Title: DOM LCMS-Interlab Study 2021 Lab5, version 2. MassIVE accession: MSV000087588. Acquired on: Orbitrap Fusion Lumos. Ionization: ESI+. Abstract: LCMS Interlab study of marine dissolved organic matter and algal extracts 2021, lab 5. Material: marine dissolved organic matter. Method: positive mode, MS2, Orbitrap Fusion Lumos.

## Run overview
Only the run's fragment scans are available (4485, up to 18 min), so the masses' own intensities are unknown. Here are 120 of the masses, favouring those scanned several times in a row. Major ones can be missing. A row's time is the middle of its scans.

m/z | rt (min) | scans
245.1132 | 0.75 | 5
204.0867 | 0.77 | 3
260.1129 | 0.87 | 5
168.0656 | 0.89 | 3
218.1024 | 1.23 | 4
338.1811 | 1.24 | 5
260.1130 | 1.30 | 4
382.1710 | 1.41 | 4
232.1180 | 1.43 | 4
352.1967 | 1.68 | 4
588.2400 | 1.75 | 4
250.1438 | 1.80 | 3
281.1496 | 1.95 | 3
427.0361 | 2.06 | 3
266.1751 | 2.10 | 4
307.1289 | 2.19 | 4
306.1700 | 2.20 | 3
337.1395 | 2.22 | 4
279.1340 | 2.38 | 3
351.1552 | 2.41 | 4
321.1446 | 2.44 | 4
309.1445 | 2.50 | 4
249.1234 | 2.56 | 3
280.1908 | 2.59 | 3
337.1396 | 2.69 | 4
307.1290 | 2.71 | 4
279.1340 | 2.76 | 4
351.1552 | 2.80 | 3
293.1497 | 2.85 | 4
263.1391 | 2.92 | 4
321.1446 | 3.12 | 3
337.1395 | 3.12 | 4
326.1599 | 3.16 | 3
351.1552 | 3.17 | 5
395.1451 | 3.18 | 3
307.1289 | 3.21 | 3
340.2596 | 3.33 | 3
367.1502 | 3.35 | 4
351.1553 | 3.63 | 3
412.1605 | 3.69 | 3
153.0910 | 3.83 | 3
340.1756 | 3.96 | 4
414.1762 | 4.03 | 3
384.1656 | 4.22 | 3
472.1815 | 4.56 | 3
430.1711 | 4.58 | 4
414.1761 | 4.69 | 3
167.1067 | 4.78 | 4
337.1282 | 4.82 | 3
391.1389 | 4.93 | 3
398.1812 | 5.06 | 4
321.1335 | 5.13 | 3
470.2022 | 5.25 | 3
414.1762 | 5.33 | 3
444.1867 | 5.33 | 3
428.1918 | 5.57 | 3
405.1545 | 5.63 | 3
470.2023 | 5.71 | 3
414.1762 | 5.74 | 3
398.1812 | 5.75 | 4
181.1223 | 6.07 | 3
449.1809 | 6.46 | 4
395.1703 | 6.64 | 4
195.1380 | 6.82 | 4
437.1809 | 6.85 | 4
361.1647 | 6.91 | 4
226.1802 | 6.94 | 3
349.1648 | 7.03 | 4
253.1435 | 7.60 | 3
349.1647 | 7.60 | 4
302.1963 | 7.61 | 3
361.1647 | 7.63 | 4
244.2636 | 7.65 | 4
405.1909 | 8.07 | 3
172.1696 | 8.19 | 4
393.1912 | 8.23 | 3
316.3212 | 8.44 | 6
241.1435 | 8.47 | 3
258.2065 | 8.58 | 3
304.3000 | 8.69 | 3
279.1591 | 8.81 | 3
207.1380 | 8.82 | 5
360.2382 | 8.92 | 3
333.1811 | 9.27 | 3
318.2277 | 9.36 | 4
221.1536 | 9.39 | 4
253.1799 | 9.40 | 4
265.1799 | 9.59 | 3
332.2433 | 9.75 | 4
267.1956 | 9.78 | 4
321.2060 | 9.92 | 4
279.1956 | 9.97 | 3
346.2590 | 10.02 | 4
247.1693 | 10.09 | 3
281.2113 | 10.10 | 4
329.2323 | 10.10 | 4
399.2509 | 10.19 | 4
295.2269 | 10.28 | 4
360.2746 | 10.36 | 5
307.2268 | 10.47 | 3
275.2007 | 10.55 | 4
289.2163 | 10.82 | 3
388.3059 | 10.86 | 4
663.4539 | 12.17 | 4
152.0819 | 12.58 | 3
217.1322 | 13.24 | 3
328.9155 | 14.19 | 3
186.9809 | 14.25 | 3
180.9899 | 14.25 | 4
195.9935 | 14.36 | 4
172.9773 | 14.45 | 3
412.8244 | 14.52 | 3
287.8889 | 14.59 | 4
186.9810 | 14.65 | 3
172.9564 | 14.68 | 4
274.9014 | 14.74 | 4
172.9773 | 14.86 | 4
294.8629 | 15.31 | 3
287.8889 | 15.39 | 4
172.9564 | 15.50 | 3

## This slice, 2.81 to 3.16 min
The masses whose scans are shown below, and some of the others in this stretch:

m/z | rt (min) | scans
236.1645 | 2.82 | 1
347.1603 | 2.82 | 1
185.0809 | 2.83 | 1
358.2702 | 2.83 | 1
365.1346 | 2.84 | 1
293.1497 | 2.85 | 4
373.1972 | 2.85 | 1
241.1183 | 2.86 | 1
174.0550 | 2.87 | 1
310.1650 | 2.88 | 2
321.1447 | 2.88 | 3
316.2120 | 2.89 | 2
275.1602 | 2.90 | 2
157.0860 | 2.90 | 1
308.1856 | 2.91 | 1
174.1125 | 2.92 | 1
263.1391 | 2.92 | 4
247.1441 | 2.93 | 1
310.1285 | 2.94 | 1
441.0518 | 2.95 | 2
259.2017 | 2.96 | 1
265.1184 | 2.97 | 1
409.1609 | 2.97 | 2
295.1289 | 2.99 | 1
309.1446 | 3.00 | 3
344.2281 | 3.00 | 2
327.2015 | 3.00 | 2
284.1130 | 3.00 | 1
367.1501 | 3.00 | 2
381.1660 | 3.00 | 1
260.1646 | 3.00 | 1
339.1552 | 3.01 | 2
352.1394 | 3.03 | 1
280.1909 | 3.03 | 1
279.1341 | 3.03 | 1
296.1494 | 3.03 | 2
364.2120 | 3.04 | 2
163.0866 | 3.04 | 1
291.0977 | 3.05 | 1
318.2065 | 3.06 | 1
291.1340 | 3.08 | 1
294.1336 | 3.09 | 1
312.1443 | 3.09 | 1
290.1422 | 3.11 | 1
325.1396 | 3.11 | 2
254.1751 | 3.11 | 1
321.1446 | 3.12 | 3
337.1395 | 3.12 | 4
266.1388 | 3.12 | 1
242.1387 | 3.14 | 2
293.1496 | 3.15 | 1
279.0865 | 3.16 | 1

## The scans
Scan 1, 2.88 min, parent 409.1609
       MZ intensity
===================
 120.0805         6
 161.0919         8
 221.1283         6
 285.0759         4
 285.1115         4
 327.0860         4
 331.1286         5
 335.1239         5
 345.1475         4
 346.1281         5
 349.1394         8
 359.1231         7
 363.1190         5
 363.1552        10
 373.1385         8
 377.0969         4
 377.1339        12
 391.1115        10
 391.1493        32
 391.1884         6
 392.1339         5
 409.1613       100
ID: Ion C19H25N2O8+, likely [M+H]+ of C19H24N2O8; structure open. This scan alone may not settle the call. Estimated probability 0.78.
Peak formulas, by exact mass: 409.1613 precursor; 392.1339 C19H22NO8+ (loss of NH3); 391.1493 C19H23N2O7+ (loss of H2O); 377.1339 C18H21N2O7+ (loss of CH4O); 373.1385 C19H21N2O6+ (loss of 2 H2O); 363.1552 C18H23N2O6+ (loss of CH2O2); 363.1190 C17H19N2O7+ (loss of C2H6O); 359.1231 C18H19N2O6+; 349.1394 C17H21N2O6+ (loss of C2H4O2); 346.1281 C18H20NO6+ (loss of CH5NO2); 335.1239 C16H19N2O6+ (loss of C3H6O2); 331.1286 C17H19N2O5+ (loss of C2H6O3); 327.0860 C18H15O6+; 285.1115 C17H17O4+; 285.0759 C16H13O5+; 221.1283 C12H17N2O2+; 161.0919 C6H13N2O3+; 120.0805 C8H10N+

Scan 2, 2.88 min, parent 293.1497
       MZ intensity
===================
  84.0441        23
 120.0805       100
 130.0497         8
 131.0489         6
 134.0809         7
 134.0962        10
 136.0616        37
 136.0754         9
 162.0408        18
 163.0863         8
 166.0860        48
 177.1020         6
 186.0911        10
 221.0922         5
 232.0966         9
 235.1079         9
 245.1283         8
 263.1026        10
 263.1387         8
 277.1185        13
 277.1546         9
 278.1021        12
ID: Tentative composition C15H21N2O4+. Estimated probability 0.52.
Peak formulas, by exact mass: 277.1185 C14H17N2O4+ (loss of CH4); 263.1387 C14H19N2O3+ (loss of CH2O); 263.1026 C13H15N2O4+ (loss of C2H6); 245.1283 C14H17N2O2+ (loss of CH4O2); 235.1079 C12H15N2O3+ (loss of C3H6O); 232.0966 C13H14NO3+ (loss of C2H7NO); 221.0922 C11H13N2O3+ (loss of C4H8O); 186.0911 C12H12NO+; 177.1020 C10H13N2O+; 166.0860 C9H12NO2+; 163.0863 C9H11N2O+; 136.0754 C8H10NO+; 134.0962 C9H12N+; 134.0809 C5H12NO3+; 131.0489 C9H7O+; 130.0497 C5H8NO3+; 120.0805 C8H10N+; 84.0441 C4H6NO+

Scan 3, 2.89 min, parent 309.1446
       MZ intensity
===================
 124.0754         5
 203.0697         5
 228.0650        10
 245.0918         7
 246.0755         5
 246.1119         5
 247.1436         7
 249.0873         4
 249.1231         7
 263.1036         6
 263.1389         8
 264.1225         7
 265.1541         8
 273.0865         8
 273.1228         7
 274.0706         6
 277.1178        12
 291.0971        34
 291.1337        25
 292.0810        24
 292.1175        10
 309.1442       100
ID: Tentative composition C15H21N2O5+. Estimated probability 0.67.
Peak formulas, by exact mass: 309.1442 precursor; 292.1175 C15H18NO5+ (loss of NH3); 291.1337 C15H19N2O4+ (loss of H2O); 277.1178 C14H17N2O4+ (loss of CH4O); 273.1228 C15H17N2O3+ (loss of 2 H2O); 265.1541 C14H21N2O3+ (loss of CO2); 264.1225 C14H18NO4+ (loss of CH3NO); 263.1389 C14H19N2O3+ (loss of CH2O2); 249.1231 C13H17N2O3+ (loss of C2H4O2); 249.0873 C12H13N2O4+ (loss of C3H8O); 247.1436 C14H19N2O2+ (loss of CH2O3); 246.1119 C14H16NO3+ (loss of CH5NO2); 246.0755 C13H12NO4+; 245.0918 C13H13N2O3+; 228.0650 C13H10NO3+; 203.0697 C12H11O3+; 124.0754 C7H10NO+

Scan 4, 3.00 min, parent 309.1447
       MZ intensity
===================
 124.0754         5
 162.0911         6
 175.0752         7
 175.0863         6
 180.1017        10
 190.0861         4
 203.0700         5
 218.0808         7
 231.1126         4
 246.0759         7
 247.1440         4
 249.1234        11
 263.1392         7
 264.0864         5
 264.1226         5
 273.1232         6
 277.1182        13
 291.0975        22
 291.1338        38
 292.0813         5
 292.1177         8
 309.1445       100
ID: Tentative composition C15H21N2O5+. Estimated probability 0.89.
Peak formulas, by exact mass: 309.1445 precursor; 292.1177 C15H18NO5+ (loss of NH3); 291.1338 C15H19N2O4+ (loss of H2O); 277.1182 C14H17N2O4+ (loss of CH4O); 273.1232 C15H17N2O3+ (loss of 2 H2O); 264.1226 C14H18NO4+ (loss of CH3NO); 264.0864 C13H14NO5+ (loss of C2H7N); 263.1392 C14H19N2O3+ (loss of CH2O2); 249.1234 C13H17N2O3+ (loss of C2H4O2); 247.1440 C14H19N2O2+ (loss of CH2O3); 246.0759 C13H12NO4+; 231.1126 C13H15N2O2+ (loss of C2H6O3); 218.0808 C12H12NO3+ (loss of C3H9NO2); 203.0700 C12H11O3+; 190.0861 C11H12NO2+; 180.1017 C10H14NO2+; 175.0863 C10H11N2O+; 175.0752 C11H11O2+; 162.0911 C10H12NO+; 124.0754 C7H10NO+

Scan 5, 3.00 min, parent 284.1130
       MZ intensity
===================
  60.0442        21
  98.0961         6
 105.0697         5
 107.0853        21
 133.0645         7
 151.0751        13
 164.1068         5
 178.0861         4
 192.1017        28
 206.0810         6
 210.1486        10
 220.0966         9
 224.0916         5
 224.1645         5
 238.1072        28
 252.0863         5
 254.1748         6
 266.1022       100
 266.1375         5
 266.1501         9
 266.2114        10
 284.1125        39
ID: Ion C13H18NO6+, likely [M+H]+ of C13H17NO6; structure open. Estimated probability 0.88.
Peak formulas, by exact mass: 284.1125 precursor; 266.1022 C13H16NO5+ (loss of H2O); 252.0863 C12H14NO5+ (loss of CH4O); 238.1072 C12H16NO4+ (loss of CH2O2); 224.0916 C11H14NO4+ (loss of C2H4O2); 220.0966 C12H14NO3+ (loss of CH2O2 + H2O); 206.0810 C11H12NO3+ (loss of C2H6O3); 192.1017 C11H14NO2+ (loss of C2H4O4); 178.0861 C10H12NO2+; 164.1068 C10H14NO+; 151.0751 C9H11O2+; 133.0645 C9H9O+; 107.0853 C8H11+; 105.0697 C8H9+; 98.0961 C6H12N+; 60.0442 C2H6NO+

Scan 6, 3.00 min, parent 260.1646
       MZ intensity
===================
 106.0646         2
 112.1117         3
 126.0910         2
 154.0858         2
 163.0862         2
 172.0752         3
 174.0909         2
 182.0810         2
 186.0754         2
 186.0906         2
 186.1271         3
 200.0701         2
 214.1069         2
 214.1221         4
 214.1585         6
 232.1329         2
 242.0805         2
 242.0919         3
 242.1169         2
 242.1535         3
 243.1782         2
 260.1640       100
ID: The ion is C16H22NO2+. Estimated probability 0.98.
Peak formulas, by exact mass: 260.1640 precursor; 242.1535 C16H20NO+ (loss of H2O); 232.1329 C14H18NO2+ (loss of C2H4); 214.1585 C15H20N+ (loss of CH2O2); 214.1221 C14H16NO+ (loss of C2H6O); 186.1271 C13H16N+ (loss of C3H6O2); 186.0906 C12H12NO+ (loss of C4H10O); 174.0909 C11H12NO+ (loss of C5H10O); 172.0752 C11H10NO+ (loss of C5H12O); 154.0858 C8H12NO2+; 126.0910 C7H12NO+; 112.1117 C7H14N+; 106.0646 C7H8N+

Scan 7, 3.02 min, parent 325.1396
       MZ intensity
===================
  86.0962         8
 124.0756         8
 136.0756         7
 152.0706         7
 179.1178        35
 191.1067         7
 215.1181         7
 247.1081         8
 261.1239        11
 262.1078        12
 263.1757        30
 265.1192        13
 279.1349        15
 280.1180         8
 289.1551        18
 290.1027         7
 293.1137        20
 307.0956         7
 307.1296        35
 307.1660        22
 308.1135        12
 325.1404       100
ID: The ion is C15H21N2O6+. This scan alone may not settle the call. Estimated probability 0.93.
Peak formulas, by exact mass: 325.1404 precursor; 293.1137 C14H17N2O5+ (loss of CH4O); 290.1027 C15H16NO5+ (loss of H2O + NH3); 280.1180 C14H18NO5+ (loss of CH3NO); 262.1078 C14H16NO4+ (loss of CH5NO2); 261.1239 C14H17N2O3+ (loss of CH2O2 + H2O); 247.1081 C13H15N2O3+ (loss of C2H6O3); 215.1181 C13H15N2O+; 191.1067 C12H15O2+; 179.1178 C10H15N2O+; 152.0706 C8H10NO2+; 136.0756 C8H10NO+; 124.0756 C7H10NO+; 86.0962 C5H12N+

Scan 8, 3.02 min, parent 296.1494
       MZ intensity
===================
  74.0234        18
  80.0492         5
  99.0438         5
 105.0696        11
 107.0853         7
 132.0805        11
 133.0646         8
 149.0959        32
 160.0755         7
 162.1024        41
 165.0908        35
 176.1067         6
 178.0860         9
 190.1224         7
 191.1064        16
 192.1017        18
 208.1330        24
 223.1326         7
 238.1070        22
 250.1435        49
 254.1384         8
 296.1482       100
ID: Ion C15H22NO5+, likely [M+H]+ of C15H21NO5; structure open. Estimated probability 0.87.
Peak formulas, by exact mass: 296.1482 precursor; 254.1384 C13H20NO4+ (loss of C2H2O); 250.1435 C14H20NO3+ (loss of CH2O2); 238.1070 C12H16NO4+ (loss of C3H6O); 223.1326 C13H19O3+ (loss of C2H3NO2); 208.1330 C12H18NO2+ (loss of C3H4O3); 192.1017 C11H14NO2+; 191.1064 C12H15O2+; 190.1224 C12H16NO+; 178.0860 C10H12NO2+; 176.1067 C11H14NO+; 165.0908 C10H13O2+; 160.0755 C10H10NO+; 149.0959 C10H13O+; 133.0646 C9H9O+; 132.0805 C9H10N+; 107.0853 C8H11+; 105.0696 C8H9+; 99.0438 C5H7O2+; 80.0492 C5H6N+; 74.0234 C2H4NO2+

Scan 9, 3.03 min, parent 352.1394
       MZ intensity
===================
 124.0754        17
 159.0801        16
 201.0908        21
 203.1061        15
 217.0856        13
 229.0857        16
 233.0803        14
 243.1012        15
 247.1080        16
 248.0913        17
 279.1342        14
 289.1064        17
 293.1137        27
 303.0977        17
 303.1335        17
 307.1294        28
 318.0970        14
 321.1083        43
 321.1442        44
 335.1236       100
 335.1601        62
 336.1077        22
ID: Probably not a sample metabolite as such: calcium adduct ion, CaC11H26N3O7+. Estimated probability 0.58.

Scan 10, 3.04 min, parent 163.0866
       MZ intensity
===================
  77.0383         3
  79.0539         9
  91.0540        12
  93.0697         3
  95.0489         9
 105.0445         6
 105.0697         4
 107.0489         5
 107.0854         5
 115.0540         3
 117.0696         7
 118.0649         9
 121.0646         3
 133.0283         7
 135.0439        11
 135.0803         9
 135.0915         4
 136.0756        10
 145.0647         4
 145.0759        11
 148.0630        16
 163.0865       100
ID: Ion C9H11N2O+, likely [M+H]+ of C9H10N2O; structure open. Estimated probability 0.90.
Peak formulas, by exact mass: 163.0865 precursor; 148.0630 C8H8N2O+•; 145.0759 C9H9N2+ (loss of H2O); 136.0756 C8H10NO+ (loss of HCN); 135.0915 C8H11N2+ (loss of CO); 121.0646 C8H9O+ (loss of CH2N2); 118.0649 C8H8N+ (loss of CH3NO); 107.0854 C8H11+ (loss of CN2O); 107.0489 C7H7O+ (loss of C2H4N2); 105.0697 C8H9+ (loss of CH2N2O); 105.0445 C6H5N2+ (loss of C3H6O); 95.0489 C6H7O+ (loss of C3H4N2); 93.0697 C7H9+ (loss of C2H2N2O); 91.0540 C7H7+ (loss of C2H4N2O); 79.0539 C6H7+ (loss of C3H4N2O); 77.0383 C6H5+ (loss of C3H6N2O)

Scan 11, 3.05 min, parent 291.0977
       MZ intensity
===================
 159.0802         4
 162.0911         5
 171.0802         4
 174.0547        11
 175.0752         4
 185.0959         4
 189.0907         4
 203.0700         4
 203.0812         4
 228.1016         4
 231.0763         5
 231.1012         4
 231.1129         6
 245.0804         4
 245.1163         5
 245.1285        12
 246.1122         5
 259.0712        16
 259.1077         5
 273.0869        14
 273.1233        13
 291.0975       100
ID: Tentative composition C14H15N2O5+. May be an in-source fragment. Estimated probability 0.83.
Peak formulas, by exact mass: 291.0975 precursor; 273.0869 C14H13N2O4+ (loss of H2O); 259.0712 C13H11N2O4+ (loss of CH4O); 231.0763 C12H11N2O3+ (loss of C2H4O2); 203.0812 C11H11N2O2+ (loss of C3H4O3); 203.0700 C12H11O3+ (loss of C2H4N2O2); 189.0907 C12H13O2+; 185.0959 C13H13O+; 175.0752 C11H11O2+; 174.0547 C10H8NO2+; 171.0802 C12H11O+; 162.0911 C10H12NO+; 159.0802 C11H11O+

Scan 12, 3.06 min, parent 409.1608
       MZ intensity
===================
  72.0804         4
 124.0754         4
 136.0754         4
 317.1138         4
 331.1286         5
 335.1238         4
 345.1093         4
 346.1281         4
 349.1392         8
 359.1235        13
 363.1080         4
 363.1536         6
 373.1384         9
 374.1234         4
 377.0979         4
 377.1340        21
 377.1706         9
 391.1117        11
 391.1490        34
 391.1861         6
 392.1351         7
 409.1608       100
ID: Ion C19H25N2O8+, likely [M+H]+ of C19H24N2O8; structure open. Estimated probability 0.82.
Peak formulas, by exact mass: 409.1608 precursor; 391.1490 C19H23N2O7+ (loss of H2O); 377.1340 C18H21N2O7+ (loss of CH4O); 374.1234 C19H20NO7+ (loss of H2O + NH3); 373.1384 C19H21N2O6+ (loss of 2 H2O); 363.1536 C18H23N2O6+ (loss of CH2O2); 359.1235 C18H19N2O6+; 349.1392 C17H21N2O6+ (loss of C2H4O2); 346.1281 C18H20NO6+ (loss of CH5NO2); 335.1238 C16H19N2O6+ (loss of C3H6O2); 331.1286 C17H19N2O5+ (loss of C2H6O3); 136.0754 C8H10NO+; 124.0754 C7H10NO+; 72.0804 C4H10N+

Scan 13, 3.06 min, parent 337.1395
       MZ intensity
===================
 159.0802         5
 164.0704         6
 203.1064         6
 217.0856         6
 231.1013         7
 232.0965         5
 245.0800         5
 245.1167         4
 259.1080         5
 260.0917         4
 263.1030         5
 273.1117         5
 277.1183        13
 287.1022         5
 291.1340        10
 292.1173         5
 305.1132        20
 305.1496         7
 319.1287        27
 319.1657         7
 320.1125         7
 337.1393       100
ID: The ion is C16H21N2O6+. This scan alone may not settle the call. Estimated probability 0.94.
Peak formulas, by exact mass: 337.1393 precursor; 320.1125 C16H18NO6+ (loss of NH3); 319.1287 C16H19N2O5+ (loss of H2O); 305.1132 C15H17N2O5+ (loss of CH4O); 292.1173 C15H18NO5+ (loss of CH3NO); 291.1340 C15H19N2O4+ (loss of CH2O2); 287.1022 C15H15N2O4+; 277.1183 C14H17N2O4+ (loss of C2H4O2); 263.1030 C13H15N2O4+ (loss of C3H6O2); 260.0917 C14H14NO4+ (loss of C2H7NO2); 259.1080 C14H15N2O3+ (loss of C2H6O3); 245.1167 C15H17O3+ (loss of CH4N2O3); 245.0800 C14H13O4+ (loss of C2H8N2O2); 232.0965 C13H14NO3+; 231.1013 C14H15O3+; 217.0856 C13H13O3+; 203.1064 C13H15O2+; 164.0704 C9H10NO2+; 159.0802 C11H11O+

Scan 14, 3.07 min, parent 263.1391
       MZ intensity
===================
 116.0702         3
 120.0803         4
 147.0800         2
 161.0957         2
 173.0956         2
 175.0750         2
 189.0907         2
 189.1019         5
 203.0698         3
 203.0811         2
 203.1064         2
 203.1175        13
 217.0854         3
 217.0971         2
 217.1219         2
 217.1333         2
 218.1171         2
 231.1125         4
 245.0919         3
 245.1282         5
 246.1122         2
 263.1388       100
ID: The ion is C14H19N2O3+. Estimated probability 1.00.
Peak formulas, by exact mass: 263.1388 precursor; 246.1122 C14H16NO3+ (loss of NH3); 245.1282 C14H17N2O2+ (loss of H2O); 231.1125 C13H15N2O2+ (loss of CH4O); 218.1171 C13H16NO2+ (loss of CH3NO); 217.1333 C13H17N2O+ (loss of CH2O2); 217.0971 C12H13N2O2+ (loss of C2H6O); 217.0854 C13H13O3+ (loss of CH6N2); 203.1175 C12H15N2O+ (loss of C2H4O2); 203.1064 C13H15O2+ (loss of CH4N2O); 203.0811 C11H11N2O2+ (loss of C3H8O); 203.0698 C12H11O3+ (loss of C2H8N2); 189.1019 C11H13N2O+ (loss of C3H6O2); 189.0907 C12H13O2+ (loss of C2H6N2O); 175.0750 C11H11O2+ (loss of C3H8N2O); 173.0956 C12H13O+ (loss of C2H6N2O2); 161.0957 C11H13O+; 147.0800 C10H11O+; 120.0803 C8H10N+; 116.0702 C5H10NO2+

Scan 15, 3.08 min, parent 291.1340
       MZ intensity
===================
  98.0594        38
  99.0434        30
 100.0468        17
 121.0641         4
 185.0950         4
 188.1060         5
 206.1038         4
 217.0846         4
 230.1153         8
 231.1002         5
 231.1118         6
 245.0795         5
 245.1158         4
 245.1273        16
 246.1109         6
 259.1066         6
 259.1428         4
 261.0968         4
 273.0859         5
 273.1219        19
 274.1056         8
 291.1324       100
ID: The ion is C15H19N2O4+. Estimated probability 0.99.
Peak formulas, by exact mass: 291.1324 precursor; 259.1066 C14H15N2O3+ (loss of CH4O); 245.1273 C14H17N2O2+ (loss of CH2O2); 245.0795 C14H13O4+ (loss of CH6N2); 231.1118 C13H15N2O2+ (loss of C2H4O2); 217.0846 C13H13O3+ (loss of C2H6N2O); 206.1038 C11H14N2O2+•; 188.1060 C12H14NO+; 185.0950 C13H13O+; 121.0641 C8H9O+; 99.0434 C5H7O2+; 98.0594 C5H8NO+

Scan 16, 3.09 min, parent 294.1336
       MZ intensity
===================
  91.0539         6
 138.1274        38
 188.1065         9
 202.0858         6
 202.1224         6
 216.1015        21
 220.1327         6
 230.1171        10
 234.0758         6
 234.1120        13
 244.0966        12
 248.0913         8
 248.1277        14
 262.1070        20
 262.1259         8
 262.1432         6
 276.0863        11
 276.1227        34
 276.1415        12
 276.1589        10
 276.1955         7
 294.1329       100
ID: The ion is C15H20NO5+. Estimated probability 1.00.
Peak formulas, by exact mass: 294.1329 precursor; 276.1227 C15H18NO4+ (loss of H2O); 262.1070 C14H16NO4+ (loss of CH4O); 248.1277 C14H18NO3+ (loss of CH2O2); 248.0913 C13H14NO4+ (loss of C2H6O); 244.0966 C14H14NO3+; 234.1120 C13H16NO3+ (loss of C2H4O2); 234.0758 C12H12NO4+ (loss of C3H8O); 230.1171 C14H16NO2+ (loss of CH2O2 + H2O); 220.1327 C13H18NO2+ (loss of C2H2O3); 216.1015 C13H14NO2+ (loss of C2H6O3); 202.1224 C13H16NO+ (loss of C2H4O4); 202.0858 C12H12NO2+ (loss of C3H8O3); 188.1065 C12H14NO+; 138.1274 C9H16N+; 91.0539 C7H7+

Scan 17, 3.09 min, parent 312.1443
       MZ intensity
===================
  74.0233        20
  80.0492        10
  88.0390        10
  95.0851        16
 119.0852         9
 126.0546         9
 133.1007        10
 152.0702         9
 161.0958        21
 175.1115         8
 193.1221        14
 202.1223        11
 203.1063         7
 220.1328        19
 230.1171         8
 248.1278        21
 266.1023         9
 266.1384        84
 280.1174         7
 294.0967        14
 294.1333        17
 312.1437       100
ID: Level 2: 3-Pyrrolidineacetic acid, 2-carboxy-4-[(1Z,3E,5R)-5-carboxy-1-methyl-1,3-hexadien-1-yl]-, (2S,3S,4S)- | C15H21NO6 | [M+H]+ | CC(=CC=CC(C)C(=O)O)C1CNC(C(=O)O)C1CC(=O)O.
Peak formulas, by exact mass: 312.1437 precursor; 294.1333 C15H20NO5+ (loss of H2O); 266.1384 C14H20NO4+ (loss of CH2O2); 248.1278 C14H18NO3+ (loss of CH2O2 + H2O); 230.1171 C14H16NO2+; 220.1328 C13H18NO2+ (loss of C2H4O4); 203.1063 C13H15O2+; 202.1223 C13H16NO+; 193.1221 C12H17O2+; 175.1115 C12H15O+; 161.0958 C11H13O+; 152.0702 C8H10NO2+; 133.1007 C10H13+; 126.0546 C6H8NO2+; 119.0852 C9H11+; 95.0851 C7H11+; 88.0390 C3H6NO2+; 80.0492 C5H6N+; 74.0233 C2H4NO2+

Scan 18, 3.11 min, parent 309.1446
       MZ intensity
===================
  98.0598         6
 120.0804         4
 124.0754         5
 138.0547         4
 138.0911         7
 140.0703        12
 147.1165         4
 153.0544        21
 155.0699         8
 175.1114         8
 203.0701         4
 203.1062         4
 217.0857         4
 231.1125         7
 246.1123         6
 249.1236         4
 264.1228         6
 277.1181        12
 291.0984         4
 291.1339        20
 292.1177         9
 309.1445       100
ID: The ion is C15H21N2O5+. Estimated probability 0.95.
Peak formulas, by exact mass: 309.1445 precursor; 292.1177 C15H18NO5+ (loss of NH3); 291.1339 C15H19N2O4+ (loss of H2O); 277.1181 C14H17N2O4+ (loss of CH4O); 264.1228 C14H18NO4+ (loss of CH3NO); 249.1236 C13H17N2O3+ (loss of C2H4O2); 246.1123 C14H16NO3+ (loss of CH5NO2); 231.1125 C13H15N2O2+ (loss of C2H6O3); 217.0857 C13H13O3+ (loss of C2H8N2O2); 203.1062 C13H15O2+; 203.0701 C12H11O3+; 175.1114 C12H15O+; 155.0699 C8H11O3+; 153.0544 C8H9O3+; 147.1165 C11H15+; 140.0703 C7H10NO2+; 138.0911 C8H12NO+; 138.0547 C7H8NO2+; 124.0754 C7H10NO+; 120.0804 C8H10N+; 98.0598 C5H8NO+

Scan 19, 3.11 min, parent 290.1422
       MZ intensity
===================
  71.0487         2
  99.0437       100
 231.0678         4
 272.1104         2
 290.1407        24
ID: The ion is C13H24NO4S+. Estimated probability 0.95.
Peak formulas, by exact mass: 290.1407 precursor; 231.0678 C10H15O4S+ (loss of C3H9N); 99.0437 C5H7O2+

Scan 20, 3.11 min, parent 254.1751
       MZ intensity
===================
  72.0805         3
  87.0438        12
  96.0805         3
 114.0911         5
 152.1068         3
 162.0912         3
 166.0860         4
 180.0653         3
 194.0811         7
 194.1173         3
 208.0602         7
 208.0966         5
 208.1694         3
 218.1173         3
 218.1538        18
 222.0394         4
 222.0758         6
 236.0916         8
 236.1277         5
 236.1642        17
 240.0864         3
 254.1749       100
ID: The ion is C14H24NO3+. Estimated probability 0.99.
Peak formulas, by exact mass: 254.1749 precursor; 236.1642 C14H22NO2+ (loss of H2O); 218.1538 C14H20NO+ (loss of 2 H2O); 208.1694 C13H22NO+ (loss of CH2O2); 194.1173 C11H16NO2+ (loss of C3H8O); 166.0860 C9H12NO2+ (loss of C5H12O); 152.1068 C9H14NO+; 114.0911 C6H12NO+; 96.0805 C6H10N+; 87.0438 C4H7O2+; 72.0805 C4H10N+

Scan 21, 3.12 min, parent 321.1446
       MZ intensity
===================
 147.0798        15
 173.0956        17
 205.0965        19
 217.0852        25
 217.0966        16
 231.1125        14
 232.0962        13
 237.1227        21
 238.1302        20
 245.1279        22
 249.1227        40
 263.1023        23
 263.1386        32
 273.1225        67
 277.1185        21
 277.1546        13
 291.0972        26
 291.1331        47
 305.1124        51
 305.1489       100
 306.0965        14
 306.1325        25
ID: Tentative composition C16H21N2O5+. Estimated probability 0.89.
Peak formulas, by exact mass: 305.1124 C15H17N2O5+ (loss of CH4); 291.1331 C15H19N2O4+ (loss of CH2O); 291.0972 C14H15N2O5+ (loss of C2H6); 277.1546 C15H21N2O3+ (loss of CO2); 277.1185 C14H17N2O4+ (loss of C2H4O); 273.1225 C15H17N2O3+ (loss of CH4O2); 263.1386 C14H19N2O3+ (loss of C2H2O2); 263.1023 C13H15N2O4+ (loss of C3H6O); 249.1227 C13H17N2O3+ (loss of C3H4O2); 245.1279 C14H17N2O2+ (loss of C2H4O3); 238.1302 C12H18N2O3+•; 237.1227 C12H17N2O3+ (loss of C4H4O2); 232.0962 C13H14NO3+ (loss of C3H7NO2); 231.1125 C13H15N2O2+ (loss of C3H6O3); 217.0966 C12H13N2O2+; 217.0852 C13H13O3+; 205.0965 C11H13N2O2+; 173.0956 C12H13O+; 147.0798 C10H11O+

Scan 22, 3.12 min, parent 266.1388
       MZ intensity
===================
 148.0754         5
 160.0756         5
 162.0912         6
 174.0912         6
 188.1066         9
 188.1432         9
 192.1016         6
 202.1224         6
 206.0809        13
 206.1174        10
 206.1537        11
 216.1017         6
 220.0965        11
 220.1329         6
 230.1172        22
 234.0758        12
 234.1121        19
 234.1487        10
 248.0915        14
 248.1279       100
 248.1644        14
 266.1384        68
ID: The ion is C14H20NO4+. Estimated probability 1.00.
Peak formulas, by exact mass: 266.1384 precursor; 248.1279 C14H18NO3+ (loss of H2O); 234.1121 C13H16NO3+ (loss of CH4O); 230.1172 C14H16NO2+ (loss of 2 H2O); 220.1329 C13H18NO2+ (loss of CH2O2); 220.0965 C12H14NO3+ (loss of C2H6O); 216.1017 C13H14NO2+; 206.1174 C12H16NO2+ (loss of C2H4O2); 206.0809 C11H12NO3+ (loss of C3H8O); 202.1224 C13H16NO+ (loss of CH2O2 + H2O); 192.1016 C11H14NO2+ (loss of C3H6O2); 188.1432 C13H18N+ (loss of CH2O4); 188.1066 C12H14NO+ (loss of C2H6O3); 174.0912 C11H12NO+ (loss of C3H8O3); 162.0912 C10H12NO+; 160.0756 C10H10NO+; 148.0754 C9H10NO+

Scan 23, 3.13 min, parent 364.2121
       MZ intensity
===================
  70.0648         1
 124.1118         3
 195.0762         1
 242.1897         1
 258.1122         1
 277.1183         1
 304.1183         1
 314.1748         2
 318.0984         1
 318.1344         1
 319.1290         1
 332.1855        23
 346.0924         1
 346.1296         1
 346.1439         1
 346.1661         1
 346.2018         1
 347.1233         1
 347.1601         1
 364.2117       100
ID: Ion C20H30NO5+, likely [M+H]+ of C20H29NO5; structure open. Estimated probability 0.83.
Peak formulas, by exact mass: 364.2117 precursor; 332.1855 C19H26NO4+ (loss of CH4O); 314.1748 C19H24NO3+; 124.1118 C8H14N+

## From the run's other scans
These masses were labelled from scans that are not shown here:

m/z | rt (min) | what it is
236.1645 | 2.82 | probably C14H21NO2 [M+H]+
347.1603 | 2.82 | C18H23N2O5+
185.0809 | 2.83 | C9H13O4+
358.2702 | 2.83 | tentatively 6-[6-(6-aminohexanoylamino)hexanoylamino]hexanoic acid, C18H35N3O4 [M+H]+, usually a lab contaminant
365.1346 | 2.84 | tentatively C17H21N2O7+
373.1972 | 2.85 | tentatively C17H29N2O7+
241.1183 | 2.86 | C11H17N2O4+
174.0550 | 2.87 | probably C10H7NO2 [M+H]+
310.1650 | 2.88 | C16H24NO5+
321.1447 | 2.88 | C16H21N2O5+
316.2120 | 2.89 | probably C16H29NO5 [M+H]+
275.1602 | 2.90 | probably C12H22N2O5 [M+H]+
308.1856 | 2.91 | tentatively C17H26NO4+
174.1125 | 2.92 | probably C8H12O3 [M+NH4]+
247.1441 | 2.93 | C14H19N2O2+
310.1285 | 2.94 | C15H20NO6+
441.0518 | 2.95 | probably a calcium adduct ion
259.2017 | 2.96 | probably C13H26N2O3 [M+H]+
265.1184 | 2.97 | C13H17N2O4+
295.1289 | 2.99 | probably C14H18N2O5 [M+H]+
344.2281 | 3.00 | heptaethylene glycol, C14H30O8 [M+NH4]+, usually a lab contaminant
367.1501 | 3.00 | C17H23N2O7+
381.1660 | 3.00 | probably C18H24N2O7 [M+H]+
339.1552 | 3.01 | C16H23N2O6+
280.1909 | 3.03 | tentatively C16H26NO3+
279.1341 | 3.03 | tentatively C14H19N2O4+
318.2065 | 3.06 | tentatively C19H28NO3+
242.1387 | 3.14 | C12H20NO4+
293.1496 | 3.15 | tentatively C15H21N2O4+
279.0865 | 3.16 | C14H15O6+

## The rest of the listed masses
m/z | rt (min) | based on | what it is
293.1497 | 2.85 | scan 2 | tentatively C15H21N2O4+
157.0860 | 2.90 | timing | probably [M+H]+ of the molecule that gives 174.1125 (C8H12O3)
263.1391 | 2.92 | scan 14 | C14H19N2O3+
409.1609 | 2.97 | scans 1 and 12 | probably C19H24N2O8 [M+H]+
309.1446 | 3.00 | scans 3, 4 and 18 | tentatively C15H21N2O5+
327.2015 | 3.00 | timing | probably [M+H]+ of the molecule that gives 344.2281 (heptaethylene glycol), usually a lab contaminant
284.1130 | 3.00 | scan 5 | probably C13H17NO6 [M+H]+
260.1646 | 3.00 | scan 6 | C16H22NO2+
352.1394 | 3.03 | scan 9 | probably a calcium adduct ion
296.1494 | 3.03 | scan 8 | probably C15H21NO5 [M+H]+
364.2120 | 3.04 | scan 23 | probably C20H29NO5 [M+H]+
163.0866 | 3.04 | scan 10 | probably C9H10N2O [M+H]+
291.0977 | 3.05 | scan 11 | tentatively C14H15N2O5+
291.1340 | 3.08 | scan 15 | C15H19N2O4+
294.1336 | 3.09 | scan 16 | C15H20NO5+
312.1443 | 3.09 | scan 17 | putatively 3-Pyrrolidineacetic acid, 2-carboxy-4-[(1Z,3E,5R)-5-carboxy-1-methyl-1,3-hexadien-1-yl]-, (2S,3S,4S)-, C15H21NO6 [M+H]+
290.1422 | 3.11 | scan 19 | C13H24NO4S+
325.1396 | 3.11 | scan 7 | probably C15H21N2O6+
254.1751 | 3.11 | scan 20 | C14H24NO3+
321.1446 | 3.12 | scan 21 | tentatively C16H21N2O5+
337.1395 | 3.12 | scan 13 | probably C16H21N2O6+
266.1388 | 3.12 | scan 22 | C14H20NO4+

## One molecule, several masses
- At 2.92 min, 2 masses probably come from one molecule, C8H12O3: 174.1125 [M+NH4]+ and 157.0860 [M+H]+.
- At 3.00 min, 2 masses probably come from one molecule, heptaethylene glycol (C14H30O8), usually a lab contaminant: 344.2281 [M+NH4]+ and 327.2015 [M+H]+.